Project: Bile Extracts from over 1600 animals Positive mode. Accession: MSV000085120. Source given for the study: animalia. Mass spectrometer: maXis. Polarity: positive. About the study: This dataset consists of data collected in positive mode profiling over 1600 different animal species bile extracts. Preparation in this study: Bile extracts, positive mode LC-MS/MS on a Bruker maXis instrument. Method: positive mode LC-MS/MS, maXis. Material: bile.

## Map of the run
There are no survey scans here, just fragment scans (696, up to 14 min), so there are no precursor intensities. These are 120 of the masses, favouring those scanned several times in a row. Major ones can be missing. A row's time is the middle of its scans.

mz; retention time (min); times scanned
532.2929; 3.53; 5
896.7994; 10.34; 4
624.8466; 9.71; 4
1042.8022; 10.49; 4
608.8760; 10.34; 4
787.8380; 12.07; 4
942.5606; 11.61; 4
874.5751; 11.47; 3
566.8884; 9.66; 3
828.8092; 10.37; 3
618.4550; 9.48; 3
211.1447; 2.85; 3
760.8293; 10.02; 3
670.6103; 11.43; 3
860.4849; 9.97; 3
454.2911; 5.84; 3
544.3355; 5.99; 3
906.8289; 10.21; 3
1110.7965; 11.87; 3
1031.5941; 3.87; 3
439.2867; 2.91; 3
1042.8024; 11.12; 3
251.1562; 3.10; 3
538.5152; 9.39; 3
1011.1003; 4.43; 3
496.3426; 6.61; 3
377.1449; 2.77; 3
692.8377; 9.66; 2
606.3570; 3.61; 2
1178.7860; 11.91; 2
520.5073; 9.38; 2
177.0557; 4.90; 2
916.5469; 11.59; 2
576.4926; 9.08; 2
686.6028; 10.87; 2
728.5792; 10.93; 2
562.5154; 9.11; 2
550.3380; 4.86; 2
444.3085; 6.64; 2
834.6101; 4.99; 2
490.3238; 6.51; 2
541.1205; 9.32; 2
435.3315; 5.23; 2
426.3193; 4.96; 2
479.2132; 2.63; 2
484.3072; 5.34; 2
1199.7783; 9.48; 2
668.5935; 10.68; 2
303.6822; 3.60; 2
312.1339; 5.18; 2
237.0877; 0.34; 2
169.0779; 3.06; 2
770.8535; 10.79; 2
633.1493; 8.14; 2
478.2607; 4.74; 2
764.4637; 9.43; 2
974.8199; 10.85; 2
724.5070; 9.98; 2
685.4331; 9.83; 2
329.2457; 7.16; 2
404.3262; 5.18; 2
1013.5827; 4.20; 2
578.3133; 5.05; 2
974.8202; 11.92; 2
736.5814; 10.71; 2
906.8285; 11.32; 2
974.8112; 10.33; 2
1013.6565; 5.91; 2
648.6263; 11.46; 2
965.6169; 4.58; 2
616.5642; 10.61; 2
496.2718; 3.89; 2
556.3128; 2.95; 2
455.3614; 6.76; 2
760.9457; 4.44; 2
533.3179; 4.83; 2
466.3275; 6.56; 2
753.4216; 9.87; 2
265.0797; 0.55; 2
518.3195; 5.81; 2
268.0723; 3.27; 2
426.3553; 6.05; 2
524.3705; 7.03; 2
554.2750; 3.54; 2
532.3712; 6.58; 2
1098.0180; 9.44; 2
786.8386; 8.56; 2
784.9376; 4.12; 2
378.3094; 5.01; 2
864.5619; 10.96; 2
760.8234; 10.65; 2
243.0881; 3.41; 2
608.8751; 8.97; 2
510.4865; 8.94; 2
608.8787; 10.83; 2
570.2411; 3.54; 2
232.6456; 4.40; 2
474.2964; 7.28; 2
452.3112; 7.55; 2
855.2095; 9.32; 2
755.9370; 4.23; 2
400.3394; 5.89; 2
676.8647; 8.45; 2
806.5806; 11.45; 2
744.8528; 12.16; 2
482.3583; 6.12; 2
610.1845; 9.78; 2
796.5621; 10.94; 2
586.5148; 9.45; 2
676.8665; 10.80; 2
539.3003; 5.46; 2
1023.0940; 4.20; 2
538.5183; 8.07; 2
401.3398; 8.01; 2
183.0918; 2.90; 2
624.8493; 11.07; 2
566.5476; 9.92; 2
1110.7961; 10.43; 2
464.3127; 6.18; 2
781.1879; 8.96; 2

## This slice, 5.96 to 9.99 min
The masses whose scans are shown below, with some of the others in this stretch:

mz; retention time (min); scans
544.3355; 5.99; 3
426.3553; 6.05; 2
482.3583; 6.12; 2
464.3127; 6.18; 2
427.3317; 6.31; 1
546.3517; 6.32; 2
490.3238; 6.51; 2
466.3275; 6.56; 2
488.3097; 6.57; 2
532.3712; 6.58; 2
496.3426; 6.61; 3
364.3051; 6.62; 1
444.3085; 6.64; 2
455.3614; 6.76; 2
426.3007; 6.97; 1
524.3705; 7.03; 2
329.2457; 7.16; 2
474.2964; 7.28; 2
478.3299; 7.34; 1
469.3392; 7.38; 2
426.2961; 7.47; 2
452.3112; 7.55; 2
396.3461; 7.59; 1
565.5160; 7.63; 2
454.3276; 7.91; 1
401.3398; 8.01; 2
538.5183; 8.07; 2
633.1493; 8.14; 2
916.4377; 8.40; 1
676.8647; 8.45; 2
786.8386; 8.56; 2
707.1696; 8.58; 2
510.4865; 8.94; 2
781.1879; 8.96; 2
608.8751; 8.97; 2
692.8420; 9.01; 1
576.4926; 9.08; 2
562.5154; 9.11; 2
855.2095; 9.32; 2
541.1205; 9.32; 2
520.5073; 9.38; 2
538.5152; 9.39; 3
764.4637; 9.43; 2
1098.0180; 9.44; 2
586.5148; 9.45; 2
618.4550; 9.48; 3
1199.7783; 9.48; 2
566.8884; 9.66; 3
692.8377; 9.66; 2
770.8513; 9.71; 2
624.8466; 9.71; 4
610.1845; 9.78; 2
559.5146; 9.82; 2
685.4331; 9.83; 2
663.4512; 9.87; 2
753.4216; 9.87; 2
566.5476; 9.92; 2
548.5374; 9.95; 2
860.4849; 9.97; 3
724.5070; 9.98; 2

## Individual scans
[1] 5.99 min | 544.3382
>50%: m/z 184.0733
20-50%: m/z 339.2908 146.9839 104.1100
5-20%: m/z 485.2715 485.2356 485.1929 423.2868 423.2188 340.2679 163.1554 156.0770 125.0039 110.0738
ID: Ion formula probably C28H51NO7P+. A better scan would help confirm this. Confidence 0.78.
Assigned peaks:
- 423.2868 = C21H44O6P+ (loss of C7H7NO)
- 339.2908 = C21H39O3+
- 184.0733 = C5H15NO4P+
- 146.9839 = C4H4O4P+

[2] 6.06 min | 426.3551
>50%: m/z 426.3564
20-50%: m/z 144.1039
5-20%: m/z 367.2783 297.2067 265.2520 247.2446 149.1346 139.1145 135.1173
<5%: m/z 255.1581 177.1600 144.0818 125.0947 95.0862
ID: Ion formula C25H48NO4+; adduct and structure open.

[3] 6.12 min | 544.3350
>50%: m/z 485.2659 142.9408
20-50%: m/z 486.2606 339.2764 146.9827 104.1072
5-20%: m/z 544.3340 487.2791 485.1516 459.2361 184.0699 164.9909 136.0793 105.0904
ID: Probably LPC 18:1, C26H52NO7P, as [M+Na]+. Confidence 0.78.
Assigned peaks:
- 544.3340 = precursor
- 487.2791 = C23H45NaO7P+ (loss of C3H7N)
- 486.2606 = C22H42NNaO7P+ (loss of C4H10)
- 485.2659 = C23H43NaO7P+ (loss of C3H9N)
- 146.9827 = C2H5NaO4P+
- 105.0904 = C5H13O2+
- 104.1072 = C5H14NO+

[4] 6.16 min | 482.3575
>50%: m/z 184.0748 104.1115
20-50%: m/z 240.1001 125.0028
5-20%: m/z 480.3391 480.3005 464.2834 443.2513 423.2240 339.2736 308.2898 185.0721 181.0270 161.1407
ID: Likely formula C24H52NO6P ([M+H]+, ion C24H53NO6P+). Confidence 0.87. Class: Glycerophospholipids. A better scan would help confirm this.
Assigned peaks:
- 240.1001 = C8H19NO5P+
- 181.0270 = C5H10O5P+

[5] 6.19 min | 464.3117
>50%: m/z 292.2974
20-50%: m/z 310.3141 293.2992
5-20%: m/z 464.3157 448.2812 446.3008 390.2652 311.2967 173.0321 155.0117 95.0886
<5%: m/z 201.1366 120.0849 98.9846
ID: Ion formula C23H47NO6P+; adduct and structure open. A better scan would help confirm this.

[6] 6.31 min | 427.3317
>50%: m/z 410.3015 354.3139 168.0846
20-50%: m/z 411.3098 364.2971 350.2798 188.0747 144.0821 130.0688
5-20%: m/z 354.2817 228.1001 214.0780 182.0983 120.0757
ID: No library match. No formula scored well. Small ions: 144.0821 C10H10N+.

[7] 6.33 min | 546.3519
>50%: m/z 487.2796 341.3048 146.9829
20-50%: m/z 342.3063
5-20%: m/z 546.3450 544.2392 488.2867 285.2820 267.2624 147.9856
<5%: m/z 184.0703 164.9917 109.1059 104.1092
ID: Probably LPC 18:0, C26H54NO7P, as [M+Na]+. Confidence 0.74.
Assigned peaks:
- 487.2796 = C23H45NaO7P+ (loss of C3H9N)
- 341.3048 = C21H41O3+
- 146.9829 = C2H5NaO4P+

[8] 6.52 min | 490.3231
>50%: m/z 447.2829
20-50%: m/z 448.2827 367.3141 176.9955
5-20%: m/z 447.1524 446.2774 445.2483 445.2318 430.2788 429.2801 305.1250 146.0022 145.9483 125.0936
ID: Probably LPE O-18:0, C23H50NO6P, as [M+Na]+. A better scan would help confirm this. Confidence 0.77.
Assigned peaks:
- 448.2827 = C20H44NNaO6P+ (loss of C3H6)
- 447.2829 = C21H45NaO6P+ (loss of C2H5N)
- 125.0936 = C6H14NaO+

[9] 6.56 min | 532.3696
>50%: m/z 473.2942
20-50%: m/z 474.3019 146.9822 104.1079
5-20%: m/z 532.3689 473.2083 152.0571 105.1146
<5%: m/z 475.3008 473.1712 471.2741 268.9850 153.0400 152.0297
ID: Ion formula C26H56NNaO6P+; adduct and structure open. A better scan would help confirm this. Much of the strong signal is not assigned to this ion.

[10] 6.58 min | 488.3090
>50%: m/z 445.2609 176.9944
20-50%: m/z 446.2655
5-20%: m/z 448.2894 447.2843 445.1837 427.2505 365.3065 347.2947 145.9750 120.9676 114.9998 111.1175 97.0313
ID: Tentatively the lipid LPE O-18:1 (C23H48NO6P, [M+Na]+). Confidence 0.55.
Assigned peaks:
- 347.2947 = C21H40NaO2+ (loss of C2H8NO4P)
- 120.9676 = C2H2O4P+
- 111.1175 = C8H15+

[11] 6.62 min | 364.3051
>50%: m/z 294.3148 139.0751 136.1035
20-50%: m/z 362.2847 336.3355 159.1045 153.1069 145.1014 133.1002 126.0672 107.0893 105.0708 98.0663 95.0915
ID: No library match. No formula scored well. Small ions: 145.1014 C11H13+, 105.0708 C8H9+.

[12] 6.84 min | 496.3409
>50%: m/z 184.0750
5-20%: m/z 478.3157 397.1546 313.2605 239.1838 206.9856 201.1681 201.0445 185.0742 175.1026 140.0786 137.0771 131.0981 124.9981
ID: Ion formula probably C24H51NO7P+. Confidence 0.88.

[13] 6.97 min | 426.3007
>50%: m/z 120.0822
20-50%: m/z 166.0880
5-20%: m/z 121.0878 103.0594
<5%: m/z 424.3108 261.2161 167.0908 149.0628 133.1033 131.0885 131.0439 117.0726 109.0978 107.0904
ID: Likely formula C27H39NO3 ([M+H]+, ion C27H40NO3+). A better scan would help confirm this. Confidence 0.78.
Assigned peaks:
- 120.0822 = C8H10N+

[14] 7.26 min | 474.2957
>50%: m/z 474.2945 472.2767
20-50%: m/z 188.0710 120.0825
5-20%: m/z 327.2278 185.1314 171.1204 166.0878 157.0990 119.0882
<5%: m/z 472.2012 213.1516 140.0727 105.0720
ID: Ion formula C29H41NNaO3+; adduct and structure open. This ion alone may not settle the call.

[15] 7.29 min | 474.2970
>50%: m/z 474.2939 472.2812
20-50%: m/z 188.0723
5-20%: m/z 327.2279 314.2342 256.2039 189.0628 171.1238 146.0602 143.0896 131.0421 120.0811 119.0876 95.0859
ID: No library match. No formula scored well. Small ions: 120.0811 C8H10N+, 95.0859 C7H11+.

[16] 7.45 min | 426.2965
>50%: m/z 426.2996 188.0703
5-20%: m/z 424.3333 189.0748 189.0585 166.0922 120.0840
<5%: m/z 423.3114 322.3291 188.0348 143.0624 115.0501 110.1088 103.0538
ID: Tentatively the lipid FA 16:0 amide of phenylalanine (C25H41NO3, [M+Na]+). Confidence 0.53.
Assigned peaks:
- 426.2996 = precursor
- 188.0703 = C11H10NO2+
- 103.0538 = C8H7+

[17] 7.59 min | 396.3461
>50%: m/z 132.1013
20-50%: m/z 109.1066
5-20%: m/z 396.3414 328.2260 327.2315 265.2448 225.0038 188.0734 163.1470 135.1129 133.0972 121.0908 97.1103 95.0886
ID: Likely formula C24H45NO3 ([M+H]+, ion C24H46NO3+).

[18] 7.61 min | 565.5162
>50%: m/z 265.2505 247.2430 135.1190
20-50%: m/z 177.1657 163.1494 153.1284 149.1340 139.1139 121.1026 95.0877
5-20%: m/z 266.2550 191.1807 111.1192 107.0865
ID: Ion formula C36H69O4+; adduct and structure open. Confidence 1.00. Class: Fatty Acyls.
Assigned peaks:
- 247.2430 = C18H31+
- 191.1807 = C14H23+
- 163.1494 = C12H19+
- 153.1284 = C10H17O+
- 149.1340 = C11H17+
- 121.1026 = C9H13+
- 107.0865 = C8H11+

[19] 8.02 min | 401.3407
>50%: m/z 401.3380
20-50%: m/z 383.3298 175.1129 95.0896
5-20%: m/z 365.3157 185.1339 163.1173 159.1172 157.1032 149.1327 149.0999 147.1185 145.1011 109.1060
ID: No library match. No formula scored well. Small ions: 159.1172 C12H15+, 149.1327 C11H17+, 145.1011 C11H13+.

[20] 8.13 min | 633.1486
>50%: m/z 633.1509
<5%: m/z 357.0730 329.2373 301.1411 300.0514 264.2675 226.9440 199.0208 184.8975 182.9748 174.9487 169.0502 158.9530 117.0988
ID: Likely siloxane background ion. A better scan would help confirm this. Confidence 0.93.

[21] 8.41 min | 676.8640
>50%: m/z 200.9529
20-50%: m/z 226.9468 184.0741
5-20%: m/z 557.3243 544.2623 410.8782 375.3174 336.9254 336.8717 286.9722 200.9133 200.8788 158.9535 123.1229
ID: Likely inorganic or metal-containing ion. Confidence 0.80.

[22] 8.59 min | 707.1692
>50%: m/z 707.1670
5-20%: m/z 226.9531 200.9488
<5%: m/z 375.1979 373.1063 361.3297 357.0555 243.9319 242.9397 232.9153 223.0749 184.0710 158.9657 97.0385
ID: Likely siloxane background ion. A better scan would help confirm this. Confidence 0.92.

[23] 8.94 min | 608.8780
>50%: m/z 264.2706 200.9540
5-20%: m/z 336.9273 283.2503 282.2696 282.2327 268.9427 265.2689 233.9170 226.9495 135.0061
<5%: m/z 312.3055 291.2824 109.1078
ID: Likely inorganic or metal-containing ion. A better scan would help confirm this. Confidence 0.75.

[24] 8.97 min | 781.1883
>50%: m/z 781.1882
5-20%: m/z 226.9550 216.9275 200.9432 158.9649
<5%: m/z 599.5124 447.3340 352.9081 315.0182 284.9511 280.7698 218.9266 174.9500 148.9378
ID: Likely siloxane background ion. A better scan would help confirm this. Confidence 0.93.

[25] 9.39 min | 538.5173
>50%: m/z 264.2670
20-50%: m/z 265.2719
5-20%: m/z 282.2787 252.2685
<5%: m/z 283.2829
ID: [M+H]+ of Cer 18:1;O2/16:0, C34H67NO3 (rule-based lipid annotation).
Assigned peaks:
- 282.2787 = C18H36NO+
- 264.2670 = C18H34N+
- 252.2685 = C17H34N+

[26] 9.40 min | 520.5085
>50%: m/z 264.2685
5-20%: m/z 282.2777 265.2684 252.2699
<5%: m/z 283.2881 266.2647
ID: Comes out with scan 25, and together they fit one molecule, C34H67NO3, as [M+H]+ there and [M+H-H2O]+ here. The fragments point to ceramide: Cer 18:1;O2/16:0, C34H67NO3, [M+H-H2O]+.
Assigned peaks:
- 282.2777 = C18H36NO+
- 264.2685 = C18H34N+
- 252.2699 = C17H34N+

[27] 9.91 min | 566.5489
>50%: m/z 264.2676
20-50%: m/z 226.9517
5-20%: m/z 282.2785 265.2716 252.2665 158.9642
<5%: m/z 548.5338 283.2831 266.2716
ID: ceramide; Cer 18:1;O2/18:0; C36H71NO3; [M+H]+.
Assigned peaks:
- 282.2785 = C18H36NO+
- 264.2676 = C18H34N+

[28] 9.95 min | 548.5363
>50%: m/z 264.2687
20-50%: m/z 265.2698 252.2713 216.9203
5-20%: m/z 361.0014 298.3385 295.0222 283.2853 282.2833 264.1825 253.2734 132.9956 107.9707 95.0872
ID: Elutes with scan 27, and together they fit one molecule, C36H71NO3, as [M+H]+ there and [M+H-H2O]+ here. ceramide; Cer 18:1;O2/18:0; C36H71NO3; [M+H-H2O]+.
Assigned peaks:
- 264.2687 = C18H34N+

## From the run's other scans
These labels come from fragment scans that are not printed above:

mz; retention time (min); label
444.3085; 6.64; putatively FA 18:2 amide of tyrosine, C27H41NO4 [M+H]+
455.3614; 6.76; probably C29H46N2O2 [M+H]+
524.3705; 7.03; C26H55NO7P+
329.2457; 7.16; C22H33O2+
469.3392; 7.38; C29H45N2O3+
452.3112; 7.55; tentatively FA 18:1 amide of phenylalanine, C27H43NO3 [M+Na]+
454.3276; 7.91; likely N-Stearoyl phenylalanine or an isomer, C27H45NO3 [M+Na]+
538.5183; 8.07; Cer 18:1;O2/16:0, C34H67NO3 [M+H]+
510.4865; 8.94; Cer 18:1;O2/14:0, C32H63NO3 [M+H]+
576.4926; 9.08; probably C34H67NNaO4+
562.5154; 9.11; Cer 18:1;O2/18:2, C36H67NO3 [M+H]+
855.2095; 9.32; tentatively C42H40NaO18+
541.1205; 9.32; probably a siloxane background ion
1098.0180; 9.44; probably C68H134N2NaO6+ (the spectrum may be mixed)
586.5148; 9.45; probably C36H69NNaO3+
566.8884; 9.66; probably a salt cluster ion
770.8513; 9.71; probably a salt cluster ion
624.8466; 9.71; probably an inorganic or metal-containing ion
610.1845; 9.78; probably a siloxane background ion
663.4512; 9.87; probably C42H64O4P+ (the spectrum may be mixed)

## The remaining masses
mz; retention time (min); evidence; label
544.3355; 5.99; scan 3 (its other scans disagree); likely LPC 18:1, C26H52NO7P [M+Na]+
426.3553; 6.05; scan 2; probably C25H48NO4+
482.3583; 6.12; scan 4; probably C24H52NO6P [M+H]+
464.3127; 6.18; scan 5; probably C23H47NO6P+
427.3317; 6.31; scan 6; no label
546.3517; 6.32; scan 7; likely LPC 18:0, C26H54NO7P [M+Na]+
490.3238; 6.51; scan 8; likely LPE O-18:0, C23H50NO6P [M+Na]+
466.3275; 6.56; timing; probably [M+H]+ of the molecule that gives 488.3097 (tentatively LPE O-18:1)
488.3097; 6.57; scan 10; tentatively LPE O-18:1, C23H48NO6P [M+Na]+
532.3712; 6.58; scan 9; probably C26H56NNaO6P+ (the spectrum may be mixed)
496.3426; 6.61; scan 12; tentatively C24H51NO7P+
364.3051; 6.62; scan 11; no label
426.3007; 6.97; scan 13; probably C27H39NO3 [M+H]+
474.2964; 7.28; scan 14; probably C29H41NNaO3+
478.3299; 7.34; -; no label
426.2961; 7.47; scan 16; tentatively FA 16:0 amide of phenylalanine, C25H41NO3 [M+Na]+
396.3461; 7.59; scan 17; probably C24H45NO3 [M+H]+
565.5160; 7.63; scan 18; C36H69O4+
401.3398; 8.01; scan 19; no label
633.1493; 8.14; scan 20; probably a siloxane background ion
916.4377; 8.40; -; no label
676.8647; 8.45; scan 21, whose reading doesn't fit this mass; no label
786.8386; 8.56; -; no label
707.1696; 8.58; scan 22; probably a siloxane background ion
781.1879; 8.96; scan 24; probably a siloxane background ion
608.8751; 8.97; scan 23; probably an inorganic or metal-containing ion
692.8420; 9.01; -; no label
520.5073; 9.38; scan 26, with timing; probably [M+H-H2O]+ of the molecule that gives 538.5152 (Cer 18:1;O2/16:0)
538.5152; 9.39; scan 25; Cer 18:1;O2/16:0, C34H67NO3 [M+H]+
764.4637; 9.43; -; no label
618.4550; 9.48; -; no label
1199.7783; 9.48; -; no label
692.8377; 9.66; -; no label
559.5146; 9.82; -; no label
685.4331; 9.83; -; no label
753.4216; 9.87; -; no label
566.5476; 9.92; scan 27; Cer 18:1;O2/18:0, C36H71NO3 [M+H]+
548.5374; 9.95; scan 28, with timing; probably [M+H-H2O]+ of the molecule that gives 566.5476 (Cer 18:1;O2/18:0)
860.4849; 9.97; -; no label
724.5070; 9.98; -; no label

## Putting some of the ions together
- At 6.57 min, 2 masses probably come from one molecule, tentatively LPE O-18:1 (C23H48NO6P): 488.3097 [M+Na]+ and 466.3275 [M+H]+.
- At 9.39 min, 2 masses probably come from one molecule, Cer 18:1;O2/16:0 (C34H67NO3): 538.5152 [M+H]+ and 520.5073 [M+H-H2O]+.
- At 9.92 min, 2 masses probably come from one molecule, Cer 18:1;O2/18:0 (C36H71NO3): 566.5476 [M+H]+ and 548.5374 [M+H-H2O]+.